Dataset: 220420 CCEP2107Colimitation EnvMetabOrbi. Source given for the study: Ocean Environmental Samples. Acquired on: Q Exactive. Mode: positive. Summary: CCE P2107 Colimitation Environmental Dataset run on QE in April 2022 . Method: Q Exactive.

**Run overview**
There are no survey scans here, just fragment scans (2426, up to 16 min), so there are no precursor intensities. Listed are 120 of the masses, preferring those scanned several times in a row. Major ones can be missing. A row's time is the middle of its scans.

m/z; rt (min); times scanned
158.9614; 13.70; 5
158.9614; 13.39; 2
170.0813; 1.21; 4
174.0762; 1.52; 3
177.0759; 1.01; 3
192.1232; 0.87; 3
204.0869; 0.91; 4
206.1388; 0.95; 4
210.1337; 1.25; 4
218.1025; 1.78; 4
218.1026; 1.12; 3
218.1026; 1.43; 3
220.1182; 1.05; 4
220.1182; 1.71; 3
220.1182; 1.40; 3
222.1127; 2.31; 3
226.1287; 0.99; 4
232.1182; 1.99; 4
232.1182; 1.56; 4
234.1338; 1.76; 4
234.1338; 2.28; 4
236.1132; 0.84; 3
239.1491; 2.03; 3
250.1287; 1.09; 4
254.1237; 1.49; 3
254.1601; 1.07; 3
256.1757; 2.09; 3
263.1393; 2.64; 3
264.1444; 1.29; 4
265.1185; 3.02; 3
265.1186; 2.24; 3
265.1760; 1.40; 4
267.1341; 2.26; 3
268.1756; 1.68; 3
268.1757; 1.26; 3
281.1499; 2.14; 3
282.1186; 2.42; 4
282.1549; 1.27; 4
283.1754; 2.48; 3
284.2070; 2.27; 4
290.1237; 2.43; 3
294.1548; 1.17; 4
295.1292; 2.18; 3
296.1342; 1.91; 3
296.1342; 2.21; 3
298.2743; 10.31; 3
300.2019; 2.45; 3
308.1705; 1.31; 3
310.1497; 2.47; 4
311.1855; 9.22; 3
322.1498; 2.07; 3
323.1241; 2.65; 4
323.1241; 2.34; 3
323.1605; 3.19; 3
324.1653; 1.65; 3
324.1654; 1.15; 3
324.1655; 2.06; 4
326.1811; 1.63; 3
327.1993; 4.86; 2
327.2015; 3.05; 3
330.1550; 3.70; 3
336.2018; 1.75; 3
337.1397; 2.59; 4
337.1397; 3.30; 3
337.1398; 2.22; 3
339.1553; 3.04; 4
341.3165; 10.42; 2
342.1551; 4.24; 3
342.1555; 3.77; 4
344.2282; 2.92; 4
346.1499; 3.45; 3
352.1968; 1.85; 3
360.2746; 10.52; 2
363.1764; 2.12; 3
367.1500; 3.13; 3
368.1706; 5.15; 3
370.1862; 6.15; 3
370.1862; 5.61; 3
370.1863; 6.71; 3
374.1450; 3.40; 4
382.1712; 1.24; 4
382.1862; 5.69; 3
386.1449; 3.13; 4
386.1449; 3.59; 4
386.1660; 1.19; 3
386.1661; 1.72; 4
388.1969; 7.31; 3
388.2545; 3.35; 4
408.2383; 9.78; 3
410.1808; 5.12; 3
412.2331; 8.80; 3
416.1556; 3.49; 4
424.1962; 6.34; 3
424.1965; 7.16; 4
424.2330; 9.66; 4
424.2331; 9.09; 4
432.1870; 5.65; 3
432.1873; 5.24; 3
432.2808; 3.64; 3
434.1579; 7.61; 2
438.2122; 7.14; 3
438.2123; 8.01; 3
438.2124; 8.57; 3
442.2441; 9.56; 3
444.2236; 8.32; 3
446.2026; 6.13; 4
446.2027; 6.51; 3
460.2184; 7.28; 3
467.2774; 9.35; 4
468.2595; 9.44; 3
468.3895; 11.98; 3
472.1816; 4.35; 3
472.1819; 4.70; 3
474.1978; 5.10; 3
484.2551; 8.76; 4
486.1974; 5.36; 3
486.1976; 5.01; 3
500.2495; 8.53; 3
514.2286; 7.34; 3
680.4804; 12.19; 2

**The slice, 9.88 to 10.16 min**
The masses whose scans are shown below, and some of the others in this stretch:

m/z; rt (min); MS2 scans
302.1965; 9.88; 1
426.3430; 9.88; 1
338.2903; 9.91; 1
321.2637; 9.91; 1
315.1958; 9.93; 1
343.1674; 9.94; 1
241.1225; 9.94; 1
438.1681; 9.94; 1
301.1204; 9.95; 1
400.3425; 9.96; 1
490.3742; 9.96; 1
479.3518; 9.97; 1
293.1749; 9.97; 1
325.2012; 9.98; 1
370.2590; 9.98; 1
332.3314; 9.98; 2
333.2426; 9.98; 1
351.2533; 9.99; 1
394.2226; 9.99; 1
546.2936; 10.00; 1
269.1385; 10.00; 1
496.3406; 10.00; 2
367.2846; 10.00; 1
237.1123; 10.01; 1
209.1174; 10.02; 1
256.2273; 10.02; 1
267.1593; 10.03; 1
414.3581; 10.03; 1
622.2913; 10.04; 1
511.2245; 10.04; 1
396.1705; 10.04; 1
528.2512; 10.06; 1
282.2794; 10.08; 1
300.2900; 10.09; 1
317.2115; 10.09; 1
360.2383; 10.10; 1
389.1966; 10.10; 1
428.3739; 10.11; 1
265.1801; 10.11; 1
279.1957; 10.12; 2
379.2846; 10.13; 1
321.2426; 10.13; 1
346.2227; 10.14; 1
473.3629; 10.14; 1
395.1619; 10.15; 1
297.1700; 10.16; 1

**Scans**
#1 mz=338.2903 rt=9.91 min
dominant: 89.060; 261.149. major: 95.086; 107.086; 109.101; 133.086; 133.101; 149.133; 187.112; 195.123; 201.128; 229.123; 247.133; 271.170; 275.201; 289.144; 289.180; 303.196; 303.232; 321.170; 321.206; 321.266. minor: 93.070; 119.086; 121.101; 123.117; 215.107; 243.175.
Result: Likely formula C17H36O5 ([M+NH4]+, ion C17H40NO5+). Much of the strong signal is not assigned to this ion.

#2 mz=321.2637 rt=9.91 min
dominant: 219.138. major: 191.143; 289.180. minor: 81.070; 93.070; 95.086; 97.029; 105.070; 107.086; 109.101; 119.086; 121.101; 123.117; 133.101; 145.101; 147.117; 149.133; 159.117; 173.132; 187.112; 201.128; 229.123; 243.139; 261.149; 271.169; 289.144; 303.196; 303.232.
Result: Elutes with scan 1, and together they fit one molecule, C17H36O5, as [M+NH4]+ there and [M+H]+ here. The ion is then C17H37O5+.

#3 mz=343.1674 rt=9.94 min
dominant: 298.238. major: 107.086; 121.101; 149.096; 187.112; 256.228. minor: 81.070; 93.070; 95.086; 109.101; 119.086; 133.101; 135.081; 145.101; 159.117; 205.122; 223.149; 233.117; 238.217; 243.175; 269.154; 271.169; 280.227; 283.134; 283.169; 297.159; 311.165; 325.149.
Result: Best ion formula, uncertain: C18H28ClO4+. This ion alone may not settle the call. Confidence 0.88.
Peak formulas, by exact mass:
81.070 = C6H9+
93.070 = C7H9+
95.086 = C7H11+
107.086 = C8H11+
109.101 = C8H13+
119.086 = C9H11+
121.101 = C9H13+
133.101 = C10H13+
135.081 = C9H11O+
145.101 = C11H13+ (C7H15ClO4 lost)
149.096 = C10H13O+ (C8H15ClO3 lost)
159.117 = C12H15+ (C6H13ClO4 lost)
187.112 = C13H15O+
205.122 = C13H17O2+ (C5H11ClO2 lost)
223.149 = C17H19+
243.175 = C17H23O+
271.169 = C18H23O2+

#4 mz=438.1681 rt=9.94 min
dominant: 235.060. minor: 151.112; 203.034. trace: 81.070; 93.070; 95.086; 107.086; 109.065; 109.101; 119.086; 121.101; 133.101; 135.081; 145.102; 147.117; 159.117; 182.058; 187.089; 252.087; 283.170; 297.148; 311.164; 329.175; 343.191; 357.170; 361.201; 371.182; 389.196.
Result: By mass alone: 151.112 C10H15O+, 145.102 C11H13+, 135.081 C9H11O+, 133.101 C10H13+, 121.101 C9H13+, 119.086 C9H11+, 109.101 C8H13+, 107.086 C8H11+, 95.086 C7H11+, 93.070 C7H9+, 81.070 C6H9+. Formula candidates: C21H29NO7P+, score 0.22.

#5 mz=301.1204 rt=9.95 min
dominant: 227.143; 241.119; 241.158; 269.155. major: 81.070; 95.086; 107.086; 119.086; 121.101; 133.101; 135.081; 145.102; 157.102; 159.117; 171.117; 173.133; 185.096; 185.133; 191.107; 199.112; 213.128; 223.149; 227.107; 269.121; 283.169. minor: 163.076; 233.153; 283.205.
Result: By mass alone: 173.133 C13H17+, 171.117 C13H15+, 159.117 C12H15+, 157.102 C12H13+, 145.102 C11H13+, 135.081 C9H11O+, 133.101 C10H13+, 121.101 C9H13+, 119.086 C9H11+, 107.086 C8H11+, 95.086 C7H11+, 81.070 C6H9+.

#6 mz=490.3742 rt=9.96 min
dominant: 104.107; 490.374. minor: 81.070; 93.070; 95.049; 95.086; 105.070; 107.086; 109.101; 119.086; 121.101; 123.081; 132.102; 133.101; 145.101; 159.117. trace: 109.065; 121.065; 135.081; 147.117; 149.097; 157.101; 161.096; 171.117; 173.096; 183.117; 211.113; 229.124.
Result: Tentatively LDGCC 16:0, CCCCCCCCCCCCCCCC(=O)OCC(O)COC(OCC[N+](C)(C)C)C(=O)[O-] or a related isomer (C26H51NO7, [M+H]+). This scan alone may not settle the call. Confidence 0.65.
Peak formulas, by exact mass:
81.070 = C6H9+
93.070 = C7H9+
95.049 = C6H7O+
95.086 = C7H11+
104.107 = C5H14NO+
105.070 = C8H9+
107.086 = C8H11+
109.065 = C7H9O+
109.101 = C8H13+
119.086 = C9H11+
121.065 = C8H9O+
121.101 = C9H13+
123.081 = C8H11O+
132.102 = C6H14NO2+
133.101 = C10H13+
135.081 = C9H11O+
145.101 = C11H13+
147.117 = C11H15+
149.097 = C10H13O+
157.101 = C12H13+
159.117 = C12H15+
161.096 = C11H13O+
171.117 = C13H15+
173.096 = C12H13O+
183.117 = C14H15+
490.374 = precursor

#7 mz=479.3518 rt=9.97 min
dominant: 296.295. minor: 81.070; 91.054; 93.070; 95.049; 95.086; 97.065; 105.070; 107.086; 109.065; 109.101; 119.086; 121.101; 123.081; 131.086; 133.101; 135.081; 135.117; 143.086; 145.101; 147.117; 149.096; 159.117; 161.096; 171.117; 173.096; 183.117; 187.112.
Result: By mass alone: 171.117 C13H15+, 159.117 C12H15+, 149.096 C10H13O+, 147.117 C11H15+, 145.101 C11H13+, 143.086 C11H11+, 135.117 C10H15+, 135.081 C9H11O+, 133.101 C10H13+, 131.086 C10H11+, 123.081 C8H11O+, 121.101 C9H13+, 119.086 C9H11+, 109.101 C8H13+, 109.065 C7H9O+, 107.086 C8H11+, 105.070 C8H9+, 97.065 C6H9O+, 95.086 C7H11+, 95.049 C6H7O+, 93.070 C7H9+, 91.054 C7H7+, 81.070 C6H9+. Formula candidates: C24H51N2O5S+, score 0.18.

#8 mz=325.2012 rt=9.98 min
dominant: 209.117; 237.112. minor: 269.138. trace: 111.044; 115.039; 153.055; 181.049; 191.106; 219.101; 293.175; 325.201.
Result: Best ion formula, uncertain: C18H29O5+. Confidence 0.84.
Peak formulas, by exact mass:
111.044 = C6H7O2+
153.055 = C8H9O3+ (C10H20O2 lost)
181.049 = C9H9O4+ (C9H20O lost)
191.106 = C12H15O2+ (C6H14O3 lost)
209.117 = C12H17O3+ (C6H12O2 lost)
237.112 = C13H17O4+ (C5H12O lost)
269.138 = C14H21O5+ (C4H8 lost)
293.175 = C17H25O4+ (CH4O lost)
325.201 = precursor

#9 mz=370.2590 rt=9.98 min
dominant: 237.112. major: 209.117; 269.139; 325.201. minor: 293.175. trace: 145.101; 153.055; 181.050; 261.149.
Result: Best ion formula, uncertain: C20H36NO5+. Confidence 0.58.
Peak formulas, by exact mass:
209.117 = C12H17O3+ (C8H19NO2 lost)
269.139 = C14H21O5+ (C6H15N lost)
293.175 = C17H25O4+
325.201 = C18H29O5+ (C2H7N lost)

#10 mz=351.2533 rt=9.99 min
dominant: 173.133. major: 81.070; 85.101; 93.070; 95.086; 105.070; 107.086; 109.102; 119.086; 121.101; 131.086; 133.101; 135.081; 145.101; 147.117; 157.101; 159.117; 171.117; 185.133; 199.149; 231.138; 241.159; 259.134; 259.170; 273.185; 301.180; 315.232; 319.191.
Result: Likely formula C21H34O4 ([M+H]+, ion C21H35O4+). Confidence 0.93.
Peak formulas, by exact mass:
81.070 = C6H9+
85.101 = C6H13+
93.070 = C7H9+
95.086 = C7H11+
105.070 = C8H9+
107.086 = C8H11+
109.102 = C8H13+
119.086 = C9H11+
121.101 = C9H13+
131.086 = C10H11+
133.101 = C10H13+
135.081 = C9H11O+
145.101 = C11H13+
147.117 = C11H15+
157.101 = C12H13+
159.117 = C12H15+ (C9H20O4 lost)
171.117 = C13H15+
173.133 = C13H17+ (C8H18O4 lost)
185.133 = C14H17+
273.185 = C18H25O2+
315.232 = C21H31O2+ (2 H2O lost)

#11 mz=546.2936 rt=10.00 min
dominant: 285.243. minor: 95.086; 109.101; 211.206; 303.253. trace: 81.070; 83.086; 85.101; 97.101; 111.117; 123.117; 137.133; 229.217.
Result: A weak lead: SQMG 14:0, C23H44O11S, [M+NH4]+. Confidence 0.66.
Peak formulas, by exact mass:
81.070 = C6H9+
83.086 = C6H11+
85.101 = C6H13+
95.086 = C7H11+
97.101 = C7H13+
109.101 = C8H13+
111.117 = C8H15+
123.117 = C9H15+
137.133 = C10H17+
211.206 = C14H27O+
229.217 = C14H29O2+
285.243 = C17H33O3+
303.253 = C17H35O4+

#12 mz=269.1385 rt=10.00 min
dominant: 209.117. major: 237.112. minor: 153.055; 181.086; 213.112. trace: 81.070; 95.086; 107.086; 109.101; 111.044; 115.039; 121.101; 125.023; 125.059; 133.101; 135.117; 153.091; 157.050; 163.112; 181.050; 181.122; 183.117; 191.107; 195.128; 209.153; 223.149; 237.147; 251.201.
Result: Likely formula C14H20O5 ([M+H]+, ion C14H21O5+). Confidence 0.93.
Peak formulas, by exact mass:
107.086 = C8H11+ (C6H10O5 lost)
111.044 = C6H7O2+ (C8H14O3 lost)
115.039 = C5H7O3+ (C9H14O2 lost)
125.023 = C6H5O3+ (C8H16O2 lost)
133.101 = C10H13+ (C4H8O5 lost)
153.055 = C8H9O3+ (C6H12O2 lost)
153.091 = C9H13O2+ (C5H8O3 lost)
157.050 = C7H9O4+ (C7H12O lost)
163.112 = C11H15O+ (C3H6O4 lost)
181.050 = C9H9O4+ (C5H12O lost)
181.086 = C10H13O3+ (C4H8O2 lost)
181.122 = C11H17O2+ (C3H4O3 lost)
191.107 = C12H15O2+ (C2H6O3 lost)
209.117 = C12H17O3+ (C2H4O2 lost)
213.112 = C11H17O4+ (C3H4O lost)
237.112 = C13H17O4+ (CH4O lost)

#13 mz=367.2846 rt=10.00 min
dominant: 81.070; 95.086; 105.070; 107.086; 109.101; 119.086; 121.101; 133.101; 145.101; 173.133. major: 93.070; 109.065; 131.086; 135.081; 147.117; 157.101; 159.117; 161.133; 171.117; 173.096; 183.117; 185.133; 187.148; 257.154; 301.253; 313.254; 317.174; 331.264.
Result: Likely formula C22H38O4 ([M+H]+, ion C22H39O4+). Confidence 0.86.
Peak formulas, by exact mass:
81.070 = C6H9+
93.070 = C7H9+
95.086 = C7H11+
105.070 = C8H9+
107.086 = C8H11+
109.065 = C7H9O+
109.101 = C8H13+
119.086 = C9H11+
121.101 = C9H13+
131.086 = C10H11+
133.101 = C10H13+
135.081 = C9H11O+
145.101 = C11H13+
147.117 = C11H15+
157.101 = C12H13+
159.117 = C12H15+
161.133 = C12H17+
171.117 = C13H15+
173.096 = C12H13O+
173.133 = C13H17+
183.117 = C14H15+
185.133 = C14H17+
187.148 = C14H19+
301.253 = C21H33O+
313.254 = C22H33O+ (3 H2O lost)
331.264 = C22H35O2+ (2 H2O lost)

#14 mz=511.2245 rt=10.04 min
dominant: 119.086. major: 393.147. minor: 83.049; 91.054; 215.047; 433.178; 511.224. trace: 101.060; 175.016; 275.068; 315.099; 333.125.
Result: Best ion formula, uncertain: C29H36O6P+. Confidence 0.78.
Chance of each structure for C29H35O6P [M+H]+:
0.10 CC(C)(c1ccccc1)c1ccc(OP2(=O)OCC(CO)(CO)CO2)c(C(C)(C)c2ccccc2)c1 (in silico)
0.90 other
Peak formulas, by exact mass:
83.049 = C5H7O+
91.054 = C7H7+
101.060 = C5H9O2+
119.086 = C9H11+
175.016 = C6H8O4P+
215.047 = C9H12O4P+
275.068 = C11H16O6P+
315.099 = C14H20O6P+ (C15H16 lost)
333.125 = C18H22O4P+ (C11H14O2 lost)
393.147 = C20H26O6P+ (C9H10 lost)
433.178 = C23H30O6P+ (C6H6 lost)
511.224 = precursor

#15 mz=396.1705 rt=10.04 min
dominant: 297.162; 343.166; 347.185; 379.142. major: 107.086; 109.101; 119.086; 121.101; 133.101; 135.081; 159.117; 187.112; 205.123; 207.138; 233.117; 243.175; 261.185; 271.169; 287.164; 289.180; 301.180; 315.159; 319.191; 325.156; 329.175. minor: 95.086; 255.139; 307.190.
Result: Composition C18H32Cl2NO4+; not identified further. Confidence 0.91.
Peak formulas, by exact mass:
95.086 = C7H11+
107.086 = C8H11+
109.101 = C8H13+
119.086 = C9H11+
121.101 = C9H13+
133.101 = C10H13+
135.081 = C9H11O+
159.117 = C12H15+
187.112 = C13H15O+
205.123 = C13H17O2+
207.138 = C13H19O2+
243.175 = C17H23O+
255.139 = C14H22ClNO+•
261.185 = C17H25O2+
297.162 = C17H26ClO2+
315.159 = C16H26ClNO3+•
329.175 = C17H28ClNO3+•

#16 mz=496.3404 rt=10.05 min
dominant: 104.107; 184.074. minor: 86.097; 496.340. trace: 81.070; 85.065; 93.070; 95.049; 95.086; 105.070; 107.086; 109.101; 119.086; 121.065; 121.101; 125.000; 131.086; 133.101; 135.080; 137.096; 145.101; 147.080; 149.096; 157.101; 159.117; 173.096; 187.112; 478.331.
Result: Level 3: LPC 16:0 | C24H50NO7P | [M+H]+.
Peak formulas, by exact mass:
81.070 = C6H9+
85.065 = C5H9O+
86.097 = C5H12N+
93.070 = C7H9+
95.049 = C6H7O+
95.086 = C7H11+
104.107 = C5H14NO+
105.070 = C8H9+
107.086 = C8H11+
109.101 = C8H13+
119.086 = C9H11+
121.065 = C8H9O+
121.101 = C9H13+
125.000 = C2H6O4P+
131.086 = C10H11+
133.101 = C10H13+
135.080 = C9H11O+
137.096 = C9H13O+
145.101 = C11H13+
147.080 = C10H11O+
149.096 = C10H13O+
157.101 = C12H13+
159.117 = C12H15+
173.096 = C12H13O+
184.074 = C5H15NO4P+
187.112 = C13H15O+
496.340 = precursor

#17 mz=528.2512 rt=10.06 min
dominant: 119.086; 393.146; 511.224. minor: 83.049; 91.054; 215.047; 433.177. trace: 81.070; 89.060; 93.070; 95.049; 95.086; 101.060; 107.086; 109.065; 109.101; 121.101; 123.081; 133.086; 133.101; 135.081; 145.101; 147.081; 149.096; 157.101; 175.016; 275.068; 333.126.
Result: Best ion formula, uncertain: C29H39NO6P+. Confidence 0.75.
Peak formulas, by exact mass:
81.070 = C6H9+
83.049 = C5H7O+
91.054 = C7H7+
93.070 = C7H9+
95.049 = C6H7O+
95.086 = C7H11+
101.060 = C5H9O2+
107.086 = C8H11+
109.065 = C7H9O+
109.101 = C8H13+
119.086 = C9H11+
121.101 = C9H13+
123.081 = C8H11O+
133.101 = C10H13+
135.081 = C9H11O+
145.101 = C11H13+
147.081 = C10H11O+
149.096 = C10H13O+
157.101 = C12H13+
175.016 = C6H8O4P+
215.047 = C9H12O4P+
275.068 = C11H16O6P+
333.126 = C18H22O4P+ (C11H17NO2 lost)
393.146 = C20H26O6P+ (C9H13N lost)
433.177 = C23H30O6P+ (C6H9N lost)
511.224 = C29H36O6P+ (NH3 lost)

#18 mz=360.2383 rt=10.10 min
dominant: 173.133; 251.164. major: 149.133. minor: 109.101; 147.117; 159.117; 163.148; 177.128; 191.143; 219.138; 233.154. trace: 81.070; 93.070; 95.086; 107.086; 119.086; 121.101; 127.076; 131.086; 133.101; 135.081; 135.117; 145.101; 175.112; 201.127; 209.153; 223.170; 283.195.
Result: Likely formula C18H30O6 ([M+NH4]+, ion C18H34NO6+). Confidence 0.99.
Peak formulas, by exact mass:
81.070 = C6H9+
93.070 = C7H9+
95.086 = C7H11+
107.086 = C8H11+
109.101 = C8H13+
119.086 = C9H11+
121.101 = C9H13+
127.076 = C7H11O2+
131.086 = C10H11+
133.101 = C10H13+
135.081 = C9H11O+
135.117 = C10H15+
145.101 = C11H13+
147.117 = C11H15+
149.133 = C11H17+
159.117 = C12H15+
163.148 = C12H19+ (C6H15NO6 lost)
173.133 = C13H17+
175.112 = C12H15O+
177.128 = C12H17O+
191.143 = C13H19O+
209.153 = C13H21O2+ (C5H13NO4 lost)
223.170 = C14H23O2+ (C4H11NO4 lost)
233.154 = C15H21O2+
251.164 = C15H23O3+

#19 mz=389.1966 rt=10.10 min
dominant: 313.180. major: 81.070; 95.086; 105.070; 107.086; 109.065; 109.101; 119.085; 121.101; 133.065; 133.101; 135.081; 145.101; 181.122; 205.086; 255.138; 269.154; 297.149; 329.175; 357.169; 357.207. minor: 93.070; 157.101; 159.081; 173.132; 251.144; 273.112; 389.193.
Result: Likely formula C22H28O6 ([M+H]+, ion C22H29O6+). Confidence 0.78.
Peak formulas, by exact mass:
81.070 = C6H9+
93.070 = C7H9+
95.086 = C7H11+
105.070 = C8H9+
107.086 = C8H11+
109.065 = C7H9O+
109.101 = C8H13+
119.085 = C9H11+
121.101 = C9H13+
133.065 = C9H9O+
133.101 = C10H13+
135.081 = C9H11O+
145.101 = C11H13+
157.101 = C12H13+
159.081 = C11H11O+
173.132 = C13H17+
181.122 = C11H17O2+
205.086 = C12H13O3+ (C10H16O3 lost)
251.144 = C18H19O+ (C4H10O5 lost)
255.138 = C17H19O2+ (C5H10O4 lost)
269.154 = C18H21O2+ (C4H8O4 lost)
273.112 = C16H17O4+ (C6H12O2 lost)
297.149 = C19H21O3+ (C3H8O3 lost)
313.180 = C20H25O3+ (C2H4O3 lost)
329.175 = C20H25O4+ (C2H4O2 lost)
357.169 = C21H25O5+ (CH4O lost)
389.193 = precursor

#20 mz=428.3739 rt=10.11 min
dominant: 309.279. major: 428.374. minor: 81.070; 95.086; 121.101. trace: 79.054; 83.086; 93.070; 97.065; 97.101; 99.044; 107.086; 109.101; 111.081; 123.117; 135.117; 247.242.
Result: Likely formula C25H50NO4 ([M]+, ion C25H50NO4+). Confidence 0.85.
Peak formulas, by exact mass:
81.070 = C6H9+
83.086 = C6H11+
93.070 = C7H9+
95.086 = C7H11+
97.101 = C7H13+
99.044 = C5H7O2+
107.086 = C8H11+
109.101 = C8H13+
121.101 = C9H13+
135.117 = C10H15+
309.279 = C20H37O2+ (C5H13NO2 lost)
428.374 = precursor

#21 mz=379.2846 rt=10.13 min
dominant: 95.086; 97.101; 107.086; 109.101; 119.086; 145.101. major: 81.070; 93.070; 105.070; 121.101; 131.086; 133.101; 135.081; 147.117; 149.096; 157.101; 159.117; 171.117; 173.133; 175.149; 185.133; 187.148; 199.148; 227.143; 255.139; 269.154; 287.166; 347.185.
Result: Likely formula C23H38O4 ([M+H]+, ion C23H39O4+). Confidence 0.75.
Peak formulas, by exact mass:
81.070 = C6H9+
93.070 = C7H9+
95.086 = C7H11+
97.101 = C7H13+
105.070 = C8H9+
107.086 = C8H11+
109.101 = C8H13+
119.086 = C9H11+
121.101 = C9H13+
131.086 = C10H11+
133.101 = C10H13+
135.081 = C9H11O+
145.101 = C11H13+
147.117 = C11H15+
149.096 = C10H13O+
157.101 = C12H13+
159.117 = C12H15+
171.117 = C13H15+
173.133 = C13H17+
175.149 = C13H19+
185.133 = C14H17+
187.148 = C14H19+ (C9H20O4 lost)
199.148 = C15H19+

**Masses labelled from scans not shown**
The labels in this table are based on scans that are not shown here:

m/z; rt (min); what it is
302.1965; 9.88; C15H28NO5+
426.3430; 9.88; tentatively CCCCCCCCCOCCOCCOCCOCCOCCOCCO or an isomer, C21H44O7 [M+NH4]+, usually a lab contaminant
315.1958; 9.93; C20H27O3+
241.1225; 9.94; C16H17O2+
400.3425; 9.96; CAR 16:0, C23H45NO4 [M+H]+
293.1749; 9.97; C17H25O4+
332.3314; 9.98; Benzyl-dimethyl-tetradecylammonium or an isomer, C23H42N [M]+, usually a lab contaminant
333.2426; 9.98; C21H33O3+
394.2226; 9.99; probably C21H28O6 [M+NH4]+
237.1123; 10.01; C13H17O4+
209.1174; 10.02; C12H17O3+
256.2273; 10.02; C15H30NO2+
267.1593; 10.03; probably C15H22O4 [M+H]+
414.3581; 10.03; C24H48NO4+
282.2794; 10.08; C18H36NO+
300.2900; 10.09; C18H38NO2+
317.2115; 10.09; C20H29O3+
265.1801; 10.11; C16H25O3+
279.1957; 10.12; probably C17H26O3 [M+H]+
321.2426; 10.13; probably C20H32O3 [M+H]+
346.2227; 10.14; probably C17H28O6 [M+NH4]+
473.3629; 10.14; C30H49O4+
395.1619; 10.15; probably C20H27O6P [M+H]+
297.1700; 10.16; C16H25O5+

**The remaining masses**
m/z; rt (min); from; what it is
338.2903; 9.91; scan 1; probably C17H36O5 [M+NH4]+ (the spectrum may be mixed)
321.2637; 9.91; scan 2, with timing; probably [M+H]+ of the molecule that gives 338.2903 (C17H36O5)
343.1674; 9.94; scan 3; tentatively C18H28ClO4+
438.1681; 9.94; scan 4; unknown
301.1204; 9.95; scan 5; unknown
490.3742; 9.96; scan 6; tentatively LDGCC 16:0 or an isomer, C26H51NO7 [M+H]+
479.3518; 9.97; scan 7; unknown
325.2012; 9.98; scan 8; tentatively C18H29O5+
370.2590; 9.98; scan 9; tentatively C20H36NO5+
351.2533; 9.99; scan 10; probably C21H34O4 [M+H]+
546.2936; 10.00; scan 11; tentatively SQMG 14:0, C23H44O11S [M+NH4]+
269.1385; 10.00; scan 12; probably C14H20O5 [M+H]+
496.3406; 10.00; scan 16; LPC 16:0, C24H50NO7P [M+H]+
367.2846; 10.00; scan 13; probably C22H38O4 [M+H]+
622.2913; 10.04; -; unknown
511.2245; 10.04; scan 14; tentatively C29H36O6P+
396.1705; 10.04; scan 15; C18H32Cl2NO4+
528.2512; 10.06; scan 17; tentatively C29H39NO6P+
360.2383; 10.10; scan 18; probably C18H30O6 [M+NH4]+
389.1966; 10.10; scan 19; probably C22H28O6 [M+H]+
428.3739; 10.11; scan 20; probably C25H50NO4 [M]+
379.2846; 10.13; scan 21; probably C23H38O4 [M+H]+

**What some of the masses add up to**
- At 9.91 min, 2 masses probably come from one molecule, C17H36O5: 338.2903 [M+NH4]+ and 321.2637 [M+H]+.